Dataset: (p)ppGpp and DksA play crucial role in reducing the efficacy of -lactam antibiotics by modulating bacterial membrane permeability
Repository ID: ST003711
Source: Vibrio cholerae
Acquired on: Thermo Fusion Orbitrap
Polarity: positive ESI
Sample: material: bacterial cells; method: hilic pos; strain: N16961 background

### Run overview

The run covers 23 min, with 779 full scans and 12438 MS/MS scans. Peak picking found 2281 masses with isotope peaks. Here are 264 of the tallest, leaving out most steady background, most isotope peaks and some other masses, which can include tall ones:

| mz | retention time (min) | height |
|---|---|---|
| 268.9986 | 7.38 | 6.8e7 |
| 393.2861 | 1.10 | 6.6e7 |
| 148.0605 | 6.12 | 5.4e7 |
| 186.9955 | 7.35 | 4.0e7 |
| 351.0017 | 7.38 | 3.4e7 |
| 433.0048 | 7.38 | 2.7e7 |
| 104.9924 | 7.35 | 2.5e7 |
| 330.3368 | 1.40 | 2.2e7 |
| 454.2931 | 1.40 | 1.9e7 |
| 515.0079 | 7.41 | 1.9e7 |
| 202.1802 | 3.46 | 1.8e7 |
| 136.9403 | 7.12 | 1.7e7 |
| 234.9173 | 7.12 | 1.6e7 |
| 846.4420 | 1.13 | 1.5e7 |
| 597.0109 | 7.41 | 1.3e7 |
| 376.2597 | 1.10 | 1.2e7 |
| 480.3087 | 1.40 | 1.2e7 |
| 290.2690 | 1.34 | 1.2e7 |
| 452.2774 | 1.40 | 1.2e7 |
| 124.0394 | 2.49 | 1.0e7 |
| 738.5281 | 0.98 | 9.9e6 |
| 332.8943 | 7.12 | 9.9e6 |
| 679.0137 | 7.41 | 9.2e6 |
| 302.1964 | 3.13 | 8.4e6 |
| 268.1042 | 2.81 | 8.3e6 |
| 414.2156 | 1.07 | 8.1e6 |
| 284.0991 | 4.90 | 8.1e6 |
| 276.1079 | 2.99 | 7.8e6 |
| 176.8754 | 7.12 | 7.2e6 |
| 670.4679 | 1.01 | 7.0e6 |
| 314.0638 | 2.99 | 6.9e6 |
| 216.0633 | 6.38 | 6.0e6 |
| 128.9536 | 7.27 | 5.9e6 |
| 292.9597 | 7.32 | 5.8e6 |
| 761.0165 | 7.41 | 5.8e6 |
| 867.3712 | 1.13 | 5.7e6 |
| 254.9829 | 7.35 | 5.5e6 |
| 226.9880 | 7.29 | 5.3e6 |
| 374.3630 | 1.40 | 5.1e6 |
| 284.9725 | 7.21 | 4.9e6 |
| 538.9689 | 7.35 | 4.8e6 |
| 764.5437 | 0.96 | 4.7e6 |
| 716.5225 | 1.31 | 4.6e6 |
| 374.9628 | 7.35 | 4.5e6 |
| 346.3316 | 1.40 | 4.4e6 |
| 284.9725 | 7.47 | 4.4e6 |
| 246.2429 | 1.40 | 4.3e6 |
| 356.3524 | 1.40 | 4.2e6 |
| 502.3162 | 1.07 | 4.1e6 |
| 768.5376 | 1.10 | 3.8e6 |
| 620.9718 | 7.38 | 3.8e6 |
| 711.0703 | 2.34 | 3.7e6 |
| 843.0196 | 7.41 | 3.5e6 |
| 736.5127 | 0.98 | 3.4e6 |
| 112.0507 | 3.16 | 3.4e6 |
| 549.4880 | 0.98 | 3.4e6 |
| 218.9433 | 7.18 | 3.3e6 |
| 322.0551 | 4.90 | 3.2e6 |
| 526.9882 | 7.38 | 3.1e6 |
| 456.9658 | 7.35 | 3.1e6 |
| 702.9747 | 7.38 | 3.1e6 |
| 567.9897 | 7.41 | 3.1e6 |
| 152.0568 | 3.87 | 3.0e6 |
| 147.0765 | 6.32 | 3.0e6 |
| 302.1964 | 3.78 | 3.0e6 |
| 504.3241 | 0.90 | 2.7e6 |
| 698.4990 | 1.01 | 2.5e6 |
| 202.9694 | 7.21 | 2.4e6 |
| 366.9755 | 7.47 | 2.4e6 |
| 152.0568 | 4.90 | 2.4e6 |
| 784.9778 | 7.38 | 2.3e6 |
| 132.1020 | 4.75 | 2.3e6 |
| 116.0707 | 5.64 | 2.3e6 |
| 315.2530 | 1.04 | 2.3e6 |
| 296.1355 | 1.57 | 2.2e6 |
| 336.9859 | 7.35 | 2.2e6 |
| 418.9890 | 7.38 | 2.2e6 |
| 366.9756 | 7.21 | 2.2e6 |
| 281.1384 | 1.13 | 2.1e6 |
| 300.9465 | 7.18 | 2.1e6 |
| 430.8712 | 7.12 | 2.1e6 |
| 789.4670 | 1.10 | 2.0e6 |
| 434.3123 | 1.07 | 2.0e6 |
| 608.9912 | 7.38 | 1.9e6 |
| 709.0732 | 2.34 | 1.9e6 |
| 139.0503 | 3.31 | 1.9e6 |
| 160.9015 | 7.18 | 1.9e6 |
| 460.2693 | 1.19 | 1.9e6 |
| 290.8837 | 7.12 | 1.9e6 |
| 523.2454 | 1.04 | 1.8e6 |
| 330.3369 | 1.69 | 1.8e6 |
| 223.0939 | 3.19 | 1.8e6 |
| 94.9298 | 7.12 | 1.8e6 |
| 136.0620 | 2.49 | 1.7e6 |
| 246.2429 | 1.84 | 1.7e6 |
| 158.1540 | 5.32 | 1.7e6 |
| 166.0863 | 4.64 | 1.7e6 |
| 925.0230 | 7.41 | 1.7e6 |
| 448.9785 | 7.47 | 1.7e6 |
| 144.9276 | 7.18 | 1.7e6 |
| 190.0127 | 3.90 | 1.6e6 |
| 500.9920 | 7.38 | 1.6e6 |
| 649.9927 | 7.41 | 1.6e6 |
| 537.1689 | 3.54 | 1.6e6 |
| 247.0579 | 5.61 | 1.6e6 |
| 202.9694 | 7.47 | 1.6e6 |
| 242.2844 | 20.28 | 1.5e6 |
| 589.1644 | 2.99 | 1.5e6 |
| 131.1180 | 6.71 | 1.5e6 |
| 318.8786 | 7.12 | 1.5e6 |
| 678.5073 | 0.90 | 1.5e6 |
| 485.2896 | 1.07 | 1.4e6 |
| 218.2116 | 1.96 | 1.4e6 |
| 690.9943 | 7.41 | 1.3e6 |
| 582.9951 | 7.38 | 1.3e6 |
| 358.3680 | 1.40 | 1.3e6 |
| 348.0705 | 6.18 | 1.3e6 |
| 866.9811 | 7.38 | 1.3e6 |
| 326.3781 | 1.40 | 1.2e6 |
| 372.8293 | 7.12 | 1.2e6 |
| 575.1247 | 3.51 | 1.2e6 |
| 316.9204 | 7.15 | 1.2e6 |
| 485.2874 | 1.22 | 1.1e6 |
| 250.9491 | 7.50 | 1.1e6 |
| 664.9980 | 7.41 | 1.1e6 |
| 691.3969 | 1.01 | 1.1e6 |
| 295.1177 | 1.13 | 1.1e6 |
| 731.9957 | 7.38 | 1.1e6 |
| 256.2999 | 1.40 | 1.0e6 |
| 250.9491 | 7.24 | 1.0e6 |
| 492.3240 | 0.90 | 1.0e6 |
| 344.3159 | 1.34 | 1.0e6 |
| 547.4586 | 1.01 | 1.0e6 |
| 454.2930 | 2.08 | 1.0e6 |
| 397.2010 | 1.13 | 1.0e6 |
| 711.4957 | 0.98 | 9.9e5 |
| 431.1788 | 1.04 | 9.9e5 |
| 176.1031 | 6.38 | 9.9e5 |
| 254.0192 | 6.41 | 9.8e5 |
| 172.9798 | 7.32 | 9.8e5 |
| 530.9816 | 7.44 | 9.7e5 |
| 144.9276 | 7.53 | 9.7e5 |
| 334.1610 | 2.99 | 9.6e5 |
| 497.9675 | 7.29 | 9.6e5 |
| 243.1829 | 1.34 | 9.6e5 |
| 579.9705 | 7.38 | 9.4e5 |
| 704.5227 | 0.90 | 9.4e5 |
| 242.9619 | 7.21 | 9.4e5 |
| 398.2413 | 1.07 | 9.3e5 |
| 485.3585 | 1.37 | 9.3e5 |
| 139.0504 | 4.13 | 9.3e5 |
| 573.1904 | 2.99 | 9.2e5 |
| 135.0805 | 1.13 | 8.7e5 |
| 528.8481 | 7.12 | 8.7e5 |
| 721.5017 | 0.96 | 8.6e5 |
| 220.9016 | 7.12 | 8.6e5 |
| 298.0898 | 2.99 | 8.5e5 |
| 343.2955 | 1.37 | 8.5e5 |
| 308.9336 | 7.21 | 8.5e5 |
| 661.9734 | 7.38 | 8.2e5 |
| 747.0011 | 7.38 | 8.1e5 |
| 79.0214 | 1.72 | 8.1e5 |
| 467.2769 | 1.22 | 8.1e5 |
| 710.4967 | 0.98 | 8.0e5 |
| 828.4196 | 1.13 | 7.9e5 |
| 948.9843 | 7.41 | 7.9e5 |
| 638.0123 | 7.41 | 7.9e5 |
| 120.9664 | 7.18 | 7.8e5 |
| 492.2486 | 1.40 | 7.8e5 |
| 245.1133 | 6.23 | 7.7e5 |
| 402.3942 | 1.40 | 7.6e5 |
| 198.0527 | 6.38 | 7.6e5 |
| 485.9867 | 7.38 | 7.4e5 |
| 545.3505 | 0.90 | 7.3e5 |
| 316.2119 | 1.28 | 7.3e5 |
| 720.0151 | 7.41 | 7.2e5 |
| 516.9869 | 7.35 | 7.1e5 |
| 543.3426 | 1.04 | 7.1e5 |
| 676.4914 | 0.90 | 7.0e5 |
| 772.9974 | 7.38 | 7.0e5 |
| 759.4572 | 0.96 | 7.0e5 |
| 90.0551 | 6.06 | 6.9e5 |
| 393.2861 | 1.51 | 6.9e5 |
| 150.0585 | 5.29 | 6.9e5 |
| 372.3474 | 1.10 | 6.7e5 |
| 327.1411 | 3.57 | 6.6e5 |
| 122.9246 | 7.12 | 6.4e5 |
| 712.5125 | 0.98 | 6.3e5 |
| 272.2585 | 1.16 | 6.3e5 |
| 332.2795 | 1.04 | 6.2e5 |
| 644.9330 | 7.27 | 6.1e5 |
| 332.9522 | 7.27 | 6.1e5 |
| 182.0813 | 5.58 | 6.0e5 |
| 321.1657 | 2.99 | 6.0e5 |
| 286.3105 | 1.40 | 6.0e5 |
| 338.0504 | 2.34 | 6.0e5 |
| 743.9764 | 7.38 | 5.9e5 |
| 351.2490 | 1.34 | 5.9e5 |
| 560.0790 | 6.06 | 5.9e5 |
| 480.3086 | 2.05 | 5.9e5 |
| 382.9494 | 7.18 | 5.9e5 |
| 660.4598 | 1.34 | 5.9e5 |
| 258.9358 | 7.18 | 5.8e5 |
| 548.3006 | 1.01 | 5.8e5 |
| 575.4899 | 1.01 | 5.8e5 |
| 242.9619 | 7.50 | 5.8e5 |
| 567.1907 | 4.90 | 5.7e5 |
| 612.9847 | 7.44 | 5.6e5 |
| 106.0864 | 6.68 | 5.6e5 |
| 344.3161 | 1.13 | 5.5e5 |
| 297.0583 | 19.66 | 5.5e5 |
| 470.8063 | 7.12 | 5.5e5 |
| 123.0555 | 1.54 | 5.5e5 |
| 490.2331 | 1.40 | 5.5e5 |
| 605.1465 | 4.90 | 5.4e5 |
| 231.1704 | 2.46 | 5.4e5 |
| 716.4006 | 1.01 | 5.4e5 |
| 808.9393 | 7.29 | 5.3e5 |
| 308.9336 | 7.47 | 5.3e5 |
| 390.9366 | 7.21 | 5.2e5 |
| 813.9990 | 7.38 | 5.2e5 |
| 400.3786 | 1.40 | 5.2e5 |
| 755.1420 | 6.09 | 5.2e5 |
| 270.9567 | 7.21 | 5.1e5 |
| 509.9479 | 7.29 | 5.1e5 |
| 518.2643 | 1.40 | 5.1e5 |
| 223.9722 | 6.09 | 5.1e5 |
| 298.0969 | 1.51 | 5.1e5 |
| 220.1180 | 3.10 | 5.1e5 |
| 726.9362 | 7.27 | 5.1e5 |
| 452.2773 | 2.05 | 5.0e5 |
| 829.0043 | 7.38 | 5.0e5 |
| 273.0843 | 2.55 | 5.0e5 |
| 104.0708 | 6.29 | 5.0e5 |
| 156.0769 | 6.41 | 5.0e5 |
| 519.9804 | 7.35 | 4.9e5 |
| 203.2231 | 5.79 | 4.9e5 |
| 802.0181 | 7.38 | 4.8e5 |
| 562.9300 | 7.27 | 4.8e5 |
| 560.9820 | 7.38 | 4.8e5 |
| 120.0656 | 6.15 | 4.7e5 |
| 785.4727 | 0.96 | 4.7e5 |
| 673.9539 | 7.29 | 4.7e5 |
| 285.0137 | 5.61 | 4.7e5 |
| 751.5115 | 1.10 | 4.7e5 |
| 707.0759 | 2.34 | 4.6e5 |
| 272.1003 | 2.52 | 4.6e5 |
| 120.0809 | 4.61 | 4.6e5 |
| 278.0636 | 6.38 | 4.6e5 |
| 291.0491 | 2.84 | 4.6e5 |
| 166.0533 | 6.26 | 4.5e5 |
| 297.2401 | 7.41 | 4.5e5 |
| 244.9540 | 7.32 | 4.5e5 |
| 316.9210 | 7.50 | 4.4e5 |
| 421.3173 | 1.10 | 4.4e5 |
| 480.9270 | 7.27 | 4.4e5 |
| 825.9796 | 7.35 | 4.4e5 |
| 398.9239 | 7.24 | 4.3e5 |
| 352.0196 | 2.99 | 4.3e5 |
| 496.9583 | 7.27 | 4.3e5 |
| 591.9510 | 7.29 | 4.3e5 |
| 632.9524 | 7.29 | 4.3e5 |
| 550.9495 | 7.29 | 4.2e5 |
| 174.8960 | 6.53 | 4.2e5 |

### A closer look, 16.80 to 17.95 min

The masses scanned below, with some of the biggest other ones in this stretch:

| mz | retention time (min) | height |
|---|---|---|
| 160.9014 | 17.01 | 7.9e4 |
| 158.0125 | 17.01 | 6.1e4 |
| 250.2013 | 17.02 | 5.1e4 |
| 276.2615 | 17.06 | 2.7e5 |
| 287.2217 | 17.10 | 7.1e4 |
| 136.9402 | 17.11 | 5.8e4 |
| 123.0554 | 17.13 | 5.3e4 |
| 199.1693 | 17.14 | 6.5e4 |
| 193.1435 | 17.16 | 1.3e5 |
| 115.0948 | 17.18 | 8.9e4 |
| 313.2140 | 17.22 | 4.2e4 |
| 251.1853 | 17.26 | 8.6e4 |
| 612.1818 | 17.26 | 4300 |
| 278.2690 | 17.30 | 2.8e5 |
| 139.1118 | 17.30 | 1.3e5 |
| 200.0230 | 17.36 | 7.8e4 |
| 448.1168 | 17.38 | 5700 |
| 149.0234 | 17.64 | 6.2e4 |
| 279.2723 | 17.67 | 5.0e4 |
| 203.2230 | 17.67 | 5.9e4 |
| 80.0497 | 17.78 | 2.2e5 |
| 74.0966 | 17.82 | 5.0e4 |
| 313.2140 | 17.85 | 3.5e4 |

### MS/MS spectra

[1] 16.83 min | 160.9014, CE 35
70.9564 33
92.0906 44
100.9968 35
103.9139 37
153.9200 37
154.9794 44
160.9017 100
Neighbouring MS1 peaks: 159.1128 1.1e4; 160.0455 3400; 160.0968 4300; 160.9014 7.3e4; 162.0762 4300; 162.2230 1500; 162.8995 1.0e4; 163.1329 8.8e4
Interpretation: Likely inorganic or metal-containing ion.

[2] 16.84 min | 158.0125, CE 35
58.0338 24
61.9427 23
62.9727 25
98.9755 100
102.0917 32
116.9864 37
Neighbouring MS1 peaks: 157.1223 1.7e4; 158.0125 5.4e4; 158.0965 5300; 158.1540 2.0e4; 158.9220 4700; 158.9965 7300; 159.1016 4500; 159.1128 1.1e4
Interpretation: Likely inorganic or metal-containing ion.

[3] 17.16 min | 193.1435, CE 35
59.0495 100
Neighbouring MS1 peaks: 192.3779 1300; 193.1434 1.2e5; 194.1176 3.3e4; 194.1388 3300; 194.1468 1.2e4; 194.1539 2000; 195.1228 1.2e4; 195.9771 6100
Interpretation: C9H21O4+; most likely C9H20O4 as [M+H]+. No structure assigned.
Peaks: 59.0495: C3H7O+

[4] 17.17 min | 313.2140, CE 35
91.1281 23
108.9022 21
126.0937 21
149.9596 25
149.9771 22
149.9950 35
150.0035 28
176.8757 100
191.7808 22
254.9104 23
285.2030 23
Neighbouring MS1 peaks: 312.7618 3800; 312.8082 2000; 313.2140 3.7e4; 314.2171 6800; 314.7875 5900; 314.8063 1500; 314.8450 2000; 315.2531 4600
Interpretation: Composition C16H34KO3+; not identified further. This ion alone may not settle the call. Much of the strong signal is not assigned to this ion.

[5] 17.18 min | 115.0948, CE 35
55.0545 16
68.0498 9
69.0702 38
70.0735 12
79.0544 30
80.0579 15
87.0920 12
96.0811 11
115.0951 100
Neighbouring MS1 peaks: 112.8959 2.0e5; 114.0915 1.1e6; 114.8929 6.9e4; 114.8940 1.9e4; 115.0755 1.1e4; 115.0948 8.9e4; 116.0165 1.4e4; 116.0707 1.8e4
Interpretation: Tentatively Caprolactam, OC1=NCCCCC1 (C6H11NO, [M+H]+). What was isolated is the M+1 isotope of that ion. The spectrum may be mixed.

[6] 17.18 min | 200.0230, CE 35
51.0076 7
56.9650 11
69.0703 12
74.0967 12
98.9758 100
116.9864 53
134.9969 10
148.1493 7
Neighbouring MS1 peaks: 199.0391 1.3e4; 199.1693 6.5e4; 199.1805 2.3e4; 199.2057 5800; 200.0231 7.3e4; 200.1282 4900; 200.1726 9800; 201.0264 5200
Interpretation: Likely inorganic or metal-containing ion.

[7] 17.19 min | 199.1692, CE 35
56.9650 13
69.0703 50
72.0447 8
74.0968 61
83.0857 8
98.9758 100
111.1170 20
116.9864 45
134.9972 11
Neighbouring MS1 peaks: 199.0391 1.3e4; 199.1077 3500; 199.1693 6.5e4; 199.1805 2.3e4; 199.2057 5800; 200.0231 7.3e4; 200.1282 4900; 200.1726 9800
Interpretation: Ion formula probably C12H23O2+. Much of the strong signal is not assigned to this ion.

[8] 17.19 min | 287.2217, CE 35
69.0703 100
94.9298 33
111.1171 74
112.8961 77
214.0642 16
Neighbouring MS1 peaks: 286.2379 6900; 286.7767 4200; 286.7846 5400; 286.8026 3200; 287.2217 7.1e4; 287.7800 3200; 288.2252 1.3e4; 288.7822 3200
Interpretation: Likely 2,2,4-Trimethyl-1,3-pentadienol diisobutyrate, CC(C)C(=O)OCC(C)(C)C(OC(=O)C(C)C)C(C)C (C16H30O4, [M+H]+).
Ranked candidates for C16H30O4 [M+H]+: 2,2,4-Trimethyl-1,3-pentadienol diisobutyrate, CC(C)C(=O)OCC(C)(C)C(OC(=O)C(C)C)C(C)C: 0.88; other: 0.12
Peaks: 111.1171: C8H15+; 69.0703: C5H9+

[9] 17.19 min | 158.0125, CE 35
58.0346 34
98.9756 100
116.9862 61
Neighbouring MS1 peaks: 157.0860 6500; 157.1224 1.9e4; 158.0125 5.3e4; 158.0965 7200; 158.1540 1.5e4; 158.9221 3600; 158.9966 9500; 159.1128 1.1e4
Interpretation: Reads as calcium adduct ion (CaC4H8NO3+). A better scan would help confirm this.

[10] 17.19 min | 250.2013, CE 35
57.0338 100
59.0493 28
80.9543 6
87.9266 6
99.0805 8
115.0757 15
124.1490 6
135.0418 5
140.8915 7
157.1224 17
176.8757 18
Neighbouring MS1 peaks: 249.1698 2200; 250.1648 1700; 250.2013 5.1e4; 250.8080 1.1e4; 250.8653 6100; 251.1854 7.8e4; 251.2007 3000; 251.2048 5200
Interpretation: Ion formula probably C12H28NO4+.
Ranked candidates for C12H24O4 [M+NH4]+: C=CCOCC(C)OCC(C)OCC(C)O: 0.31; 2-[2-(2-prop-2-enoxypropoxy)propoxy]propan-1-ol, C=CCOC(C)COC(C)COC(C)CO: 0.05; other: 0.64
Peaks: 157.1224: C9H17O2+; 115.0757: C6H11O2+; 99.0805: C6H11O+; 59.0493: C3H7O+; 57.0338: C3H5O+

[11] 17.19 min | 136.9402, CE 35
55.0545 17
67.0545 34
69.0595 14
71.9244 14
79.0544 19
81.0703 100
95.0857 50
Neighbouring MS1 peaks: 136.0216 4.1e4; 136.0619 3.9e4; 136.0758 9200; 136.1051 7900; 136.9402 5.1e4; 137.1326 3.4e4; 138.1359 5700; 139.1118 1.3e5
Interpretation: Unassigned. The spectrum may be mixed.

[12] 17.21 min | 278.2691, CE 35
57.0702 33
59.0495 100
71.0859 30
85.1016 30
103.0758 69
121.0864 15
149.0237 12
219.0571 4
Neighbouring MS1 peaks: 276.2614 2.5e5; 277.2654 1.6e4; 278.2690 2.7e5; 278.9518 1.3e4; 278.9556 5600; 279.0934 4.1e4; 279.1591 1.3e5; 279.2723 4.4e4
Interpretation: Tentatively 1-[2-(2-methoxyethoxy)ethoxy]decane, CCCCCCCCCCOCCOCCOC or a related isomer (C15H32O3, [M+NH4]+). Likely class: Organooxygen compounds.
Peaks: 121.0864: C5H13O3+; 103.0758: C5H11O2+; 85.1016: C6H13+; 71.0859: C5H11+; 59.0495: C3H7O+; 57.0702: C4H9+

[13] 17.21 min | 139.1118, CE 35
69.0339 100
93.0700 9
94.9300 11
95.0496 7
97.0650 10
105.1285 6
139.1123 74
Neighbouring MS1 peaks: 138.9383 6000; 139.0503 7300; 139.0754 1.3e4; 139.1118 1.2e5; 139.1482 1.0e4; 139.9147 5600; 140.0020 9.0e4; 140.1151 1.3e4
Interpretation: Tentatively Isophorone, CC1=CC(=O)CC(C)(C)C1 (C9H14O, [M+H]+).
Ranked candidates for C9H14O [M+H]+: Isophorone, CC1=CC(=O)CC(C)(C)C1: 0.52; 3,4,5-trimethylcyclohex-2-en-1-one, CC1=CC(=O)CC(C)C1C: 0.07; 4-ethyl-3,4-dimethylcyclopent-2-en-1-one, CCC1(C)CC(=O)C=C1C: 0.05; 5-ethyl-3-methylcyclohex-2-en-1-one, CCC1CC(=O)C=C(C)C1: 0.03; other: 0.33
Peaks: 139.1123: C9H15O+ precursor; 97.0650: C6H9O+ (C3H6 lost); 95.0496: C6H7O+ (C3H8 lost); 93.0700: C7H9+ (C2H6O lost); 69.0339: C4H5O+ (C5H10 lost)

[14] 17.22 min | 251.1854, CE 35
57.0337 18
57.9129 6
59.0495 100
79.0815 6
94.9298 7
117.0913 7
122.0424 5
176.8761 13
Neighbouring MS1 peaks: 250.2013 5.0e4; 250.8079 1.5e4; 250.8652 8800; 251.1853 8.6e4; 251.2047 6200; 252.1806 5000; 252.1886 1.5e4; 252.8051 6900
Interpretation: Tentatively Tetrapropylene glycol, CC(O)COC(C)COC(C)COC(C)CO (C12H26O5, [M+H]+). Likely class: Organooxygen compounds.
Ranked candidates for C12H26O5 [M+H]+: Tetrapropylene glycol, CC(O)COC(C)COC(C)COC(C)CO: 0.53; CC(O)COC(C)COCC(C)OCC(C)O: 0.06; 1-[2-[2-(2-hydroxypropoxy)propoxy]propoxy]propan-2-ol, CC(O)COCC(C)OCC(C)OCC(C)O: 0.05; CC(O)COCC(C)OC(C)COCC(C)O: 0.05; 3-[3-[3-(3-hydroxypropoxy)propoxy]propoxy]propan-1-ol, OCCCOCCCOCCCOCCCO: 0.05; other: 0.26
Peaks: 117.0913: C6H13O2+; 59.0495: C3H7O+; 57.0337: C3H5O+

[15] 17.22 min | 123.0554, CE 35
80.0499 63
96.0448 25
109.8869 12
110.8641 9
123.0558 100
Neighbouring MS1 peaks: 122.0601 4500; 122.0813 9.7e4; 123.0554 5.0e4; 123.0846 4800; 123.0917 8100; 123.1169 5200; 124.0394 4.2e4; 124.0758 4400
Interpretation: Tentatively Isonicotinamide, NC(=O)c1ccncc1 or a related isomer (C6H6N2O, [M+H]+).
Peaks: 123.0558: C6H7N2O+ precursor; 96.0448: C5H6NO+ (HCN lost); 80.0499: C5H6N+ (HNCO lost)

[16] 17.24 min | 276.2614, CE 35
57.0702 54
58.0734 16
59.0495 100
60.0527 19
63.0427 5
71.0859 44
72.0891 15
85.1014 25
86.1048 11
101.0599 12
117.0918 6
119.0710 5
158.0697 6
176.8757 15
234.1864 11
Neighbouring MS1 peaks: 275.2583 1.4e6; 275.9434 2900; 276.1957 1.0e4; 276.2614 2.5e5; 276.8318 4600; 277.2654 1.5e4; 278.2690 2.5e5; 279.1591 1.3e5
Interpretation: C16H35O3+; most likely C16H34O3 as [M+H]+. No structure assigned. What was isolated is the M+1 isotope of that ion.

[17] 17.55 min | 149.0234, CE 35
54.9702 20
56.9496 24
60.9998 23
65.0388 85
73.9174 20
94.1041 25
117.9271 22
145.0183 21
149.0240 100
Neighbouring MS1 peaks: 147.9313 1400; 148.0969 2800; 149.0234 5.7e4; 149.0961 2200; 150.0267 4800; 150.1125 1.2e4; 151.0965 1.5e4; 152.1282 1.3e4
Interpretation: Composition C8H5O3+; not identified further. Possibly formed in the source.

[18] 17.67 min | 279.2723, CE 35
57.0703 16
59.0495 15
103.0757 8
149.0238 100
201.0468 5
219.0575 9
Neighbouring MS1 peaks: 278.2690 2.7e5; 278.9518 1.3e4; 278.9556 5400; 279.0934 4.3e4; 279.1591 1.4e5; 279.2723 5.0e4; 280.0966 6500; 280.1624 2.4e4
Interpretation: Composition C15H36NO3+; not identified further. What was isolated is the M+1 isotope of that ion. The spectrum may be mixed.

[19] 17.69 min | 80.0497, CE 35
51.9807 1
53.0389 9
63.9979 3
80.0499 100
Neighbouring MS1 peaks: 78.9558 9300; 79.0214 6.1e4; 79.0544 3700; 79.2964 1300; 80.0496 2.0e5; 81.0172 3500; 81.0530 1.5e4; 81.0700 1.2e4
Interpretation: Ion formula probably C5H6N+. Possibly formed in the source.
Peaks: 80.0499: C5H6N+ precursor; 53.0389: C4H5+ (HCN lost)

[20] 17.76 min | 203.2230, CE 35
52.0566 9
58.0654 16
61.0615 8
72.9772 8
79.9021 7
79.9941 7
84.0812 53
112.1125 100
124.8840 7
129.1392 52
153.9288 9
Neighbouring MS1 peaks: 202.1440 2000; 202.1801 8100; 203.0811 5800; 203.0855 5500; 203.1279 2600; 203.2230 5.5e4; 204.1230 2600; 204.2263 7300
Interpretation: Composition C10H27N4+; not identified further. Likely class: Organonitrogen compounds. A better scan would help confirm this.
Peaks: 129.1392: C7H17N2+ (C3H10N2 lost); 84.0812: C5H10N+; 58.0654: C3H8N+

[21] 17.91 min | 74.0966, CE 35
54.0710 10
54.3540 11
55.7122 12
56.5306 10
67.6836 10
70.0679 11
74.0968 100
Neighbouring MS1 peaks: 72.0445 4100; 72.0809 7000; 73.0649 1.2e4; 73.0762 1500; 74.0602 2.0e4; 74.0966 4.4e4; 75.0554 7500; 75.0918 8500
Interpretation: Composition C4H12N+; not identified further. A better scan would help confirm this.

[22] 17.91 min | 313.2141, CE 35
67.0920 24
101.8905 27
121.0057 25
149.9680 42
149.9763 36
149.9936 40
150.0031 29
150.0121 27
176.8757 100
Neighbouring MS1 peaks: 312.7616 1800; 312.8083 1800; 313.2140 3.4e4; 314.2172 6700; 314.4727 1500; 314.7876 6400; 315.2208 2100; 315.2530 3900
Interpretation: Composition C16H34KO3+; not identified further. This ion alone may not settle the call. Much of the strong signal is not assigned to this ion.

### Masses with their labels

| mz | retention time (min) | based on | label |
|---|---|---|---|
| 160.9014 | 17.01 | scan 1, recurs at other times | probably an inorganic or metal-containing ion (perhaps background, or a peak's tail) |
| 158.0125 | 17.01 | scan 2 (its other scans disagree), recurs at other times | probably an inorganic or metal-containing ion (perhaps background, or a peak's tail) |
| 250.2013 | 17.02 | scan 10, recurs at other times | tentatively C12H28NO4+ (perhaps background, or a peak's tail) |
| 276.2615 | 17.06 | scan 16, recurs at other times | perhaps an isotope peak of C16H35O3+ (perhaps background, or a peak's tail) |
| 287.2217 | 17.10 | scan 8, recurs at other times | likely 2,2,4-Trimethyl-1,3-pentadienol diisobutyrate, C16H30O4 [M+H]+, usually a lab contaminant (perhaps background, or a peak's tail) |
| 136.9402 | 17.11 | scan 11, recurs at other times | unknown (perhaps background, or a peak's tail) |
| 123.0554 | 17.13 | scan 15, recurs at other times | tentatively Isonicotinamide or an isomer, C6H6N2O [M+H]+ (perhaps background, or a peak's tail) |
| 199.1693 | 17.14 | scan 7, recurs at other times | tentatively C12H23O2+ (the spectrum may be mixed) (perhaps background, or a peak's tail) |
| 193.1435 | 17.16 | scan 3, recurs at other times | probably C9H20O4 [M+H]+ (perhaps background, or a peak's tail) |
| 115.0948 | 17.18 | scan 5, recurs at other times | perhaps an isotope peak of C6H12NO+ (perhaps background, or a peak's tail) |
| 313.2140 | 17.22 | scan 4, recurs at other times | probably C16H34KO3+ (the spectrum may be mixed) (perhaps background, or a peak's tail) |
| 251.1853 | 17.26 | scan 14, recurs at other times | tentatively Tetrapropylene glycol, C12H26O5 [M+H]+, usually a lab contaminant (perhaps background, or a peak's tail) |
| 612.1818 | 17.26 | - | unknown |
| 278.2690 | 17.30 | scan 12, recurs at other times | tentatively 1-[2-(2-methoxyethoxy)ethoxy]decane or an isomer, C15H32O3 [M+NH4]+, usually a lab contaminant (perhaps background, or a peak's tail) |
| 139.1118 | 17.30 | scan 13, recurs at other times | tentatively Isophorone, C9H14O [M+H]+ (perhaps background, or a peak's tail) |
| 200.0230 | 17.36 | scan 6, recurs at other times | probably an inorganic or metal-containing ion (perhaps background, or a peak's tail) |
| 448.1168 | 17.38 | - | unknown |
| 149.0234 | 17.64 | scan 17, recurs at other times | probably C8H5O3+ (perhaps background, or a peak's tail) |
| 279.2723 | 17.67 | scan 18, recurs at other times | perhaps an isotope peak of C15H36NO3+ (perhaps background, or a peak's tail) |
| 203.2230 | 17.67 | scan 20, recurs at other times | probably C10H27N4+ (perhaps background, or a peak's tail) |
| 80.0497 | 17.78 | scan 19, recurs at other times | tentatively C5H6N+ (perhaps background, or a peak's tail) |
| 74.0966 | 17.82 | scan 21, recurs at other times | probably C4H12N+ (perhaps background, or a peak's tail) |
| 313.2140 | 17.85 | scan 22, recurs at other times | probably C16H34KO3+ (the spectrum may be mixed) (perhaps background, or a peak's tail) |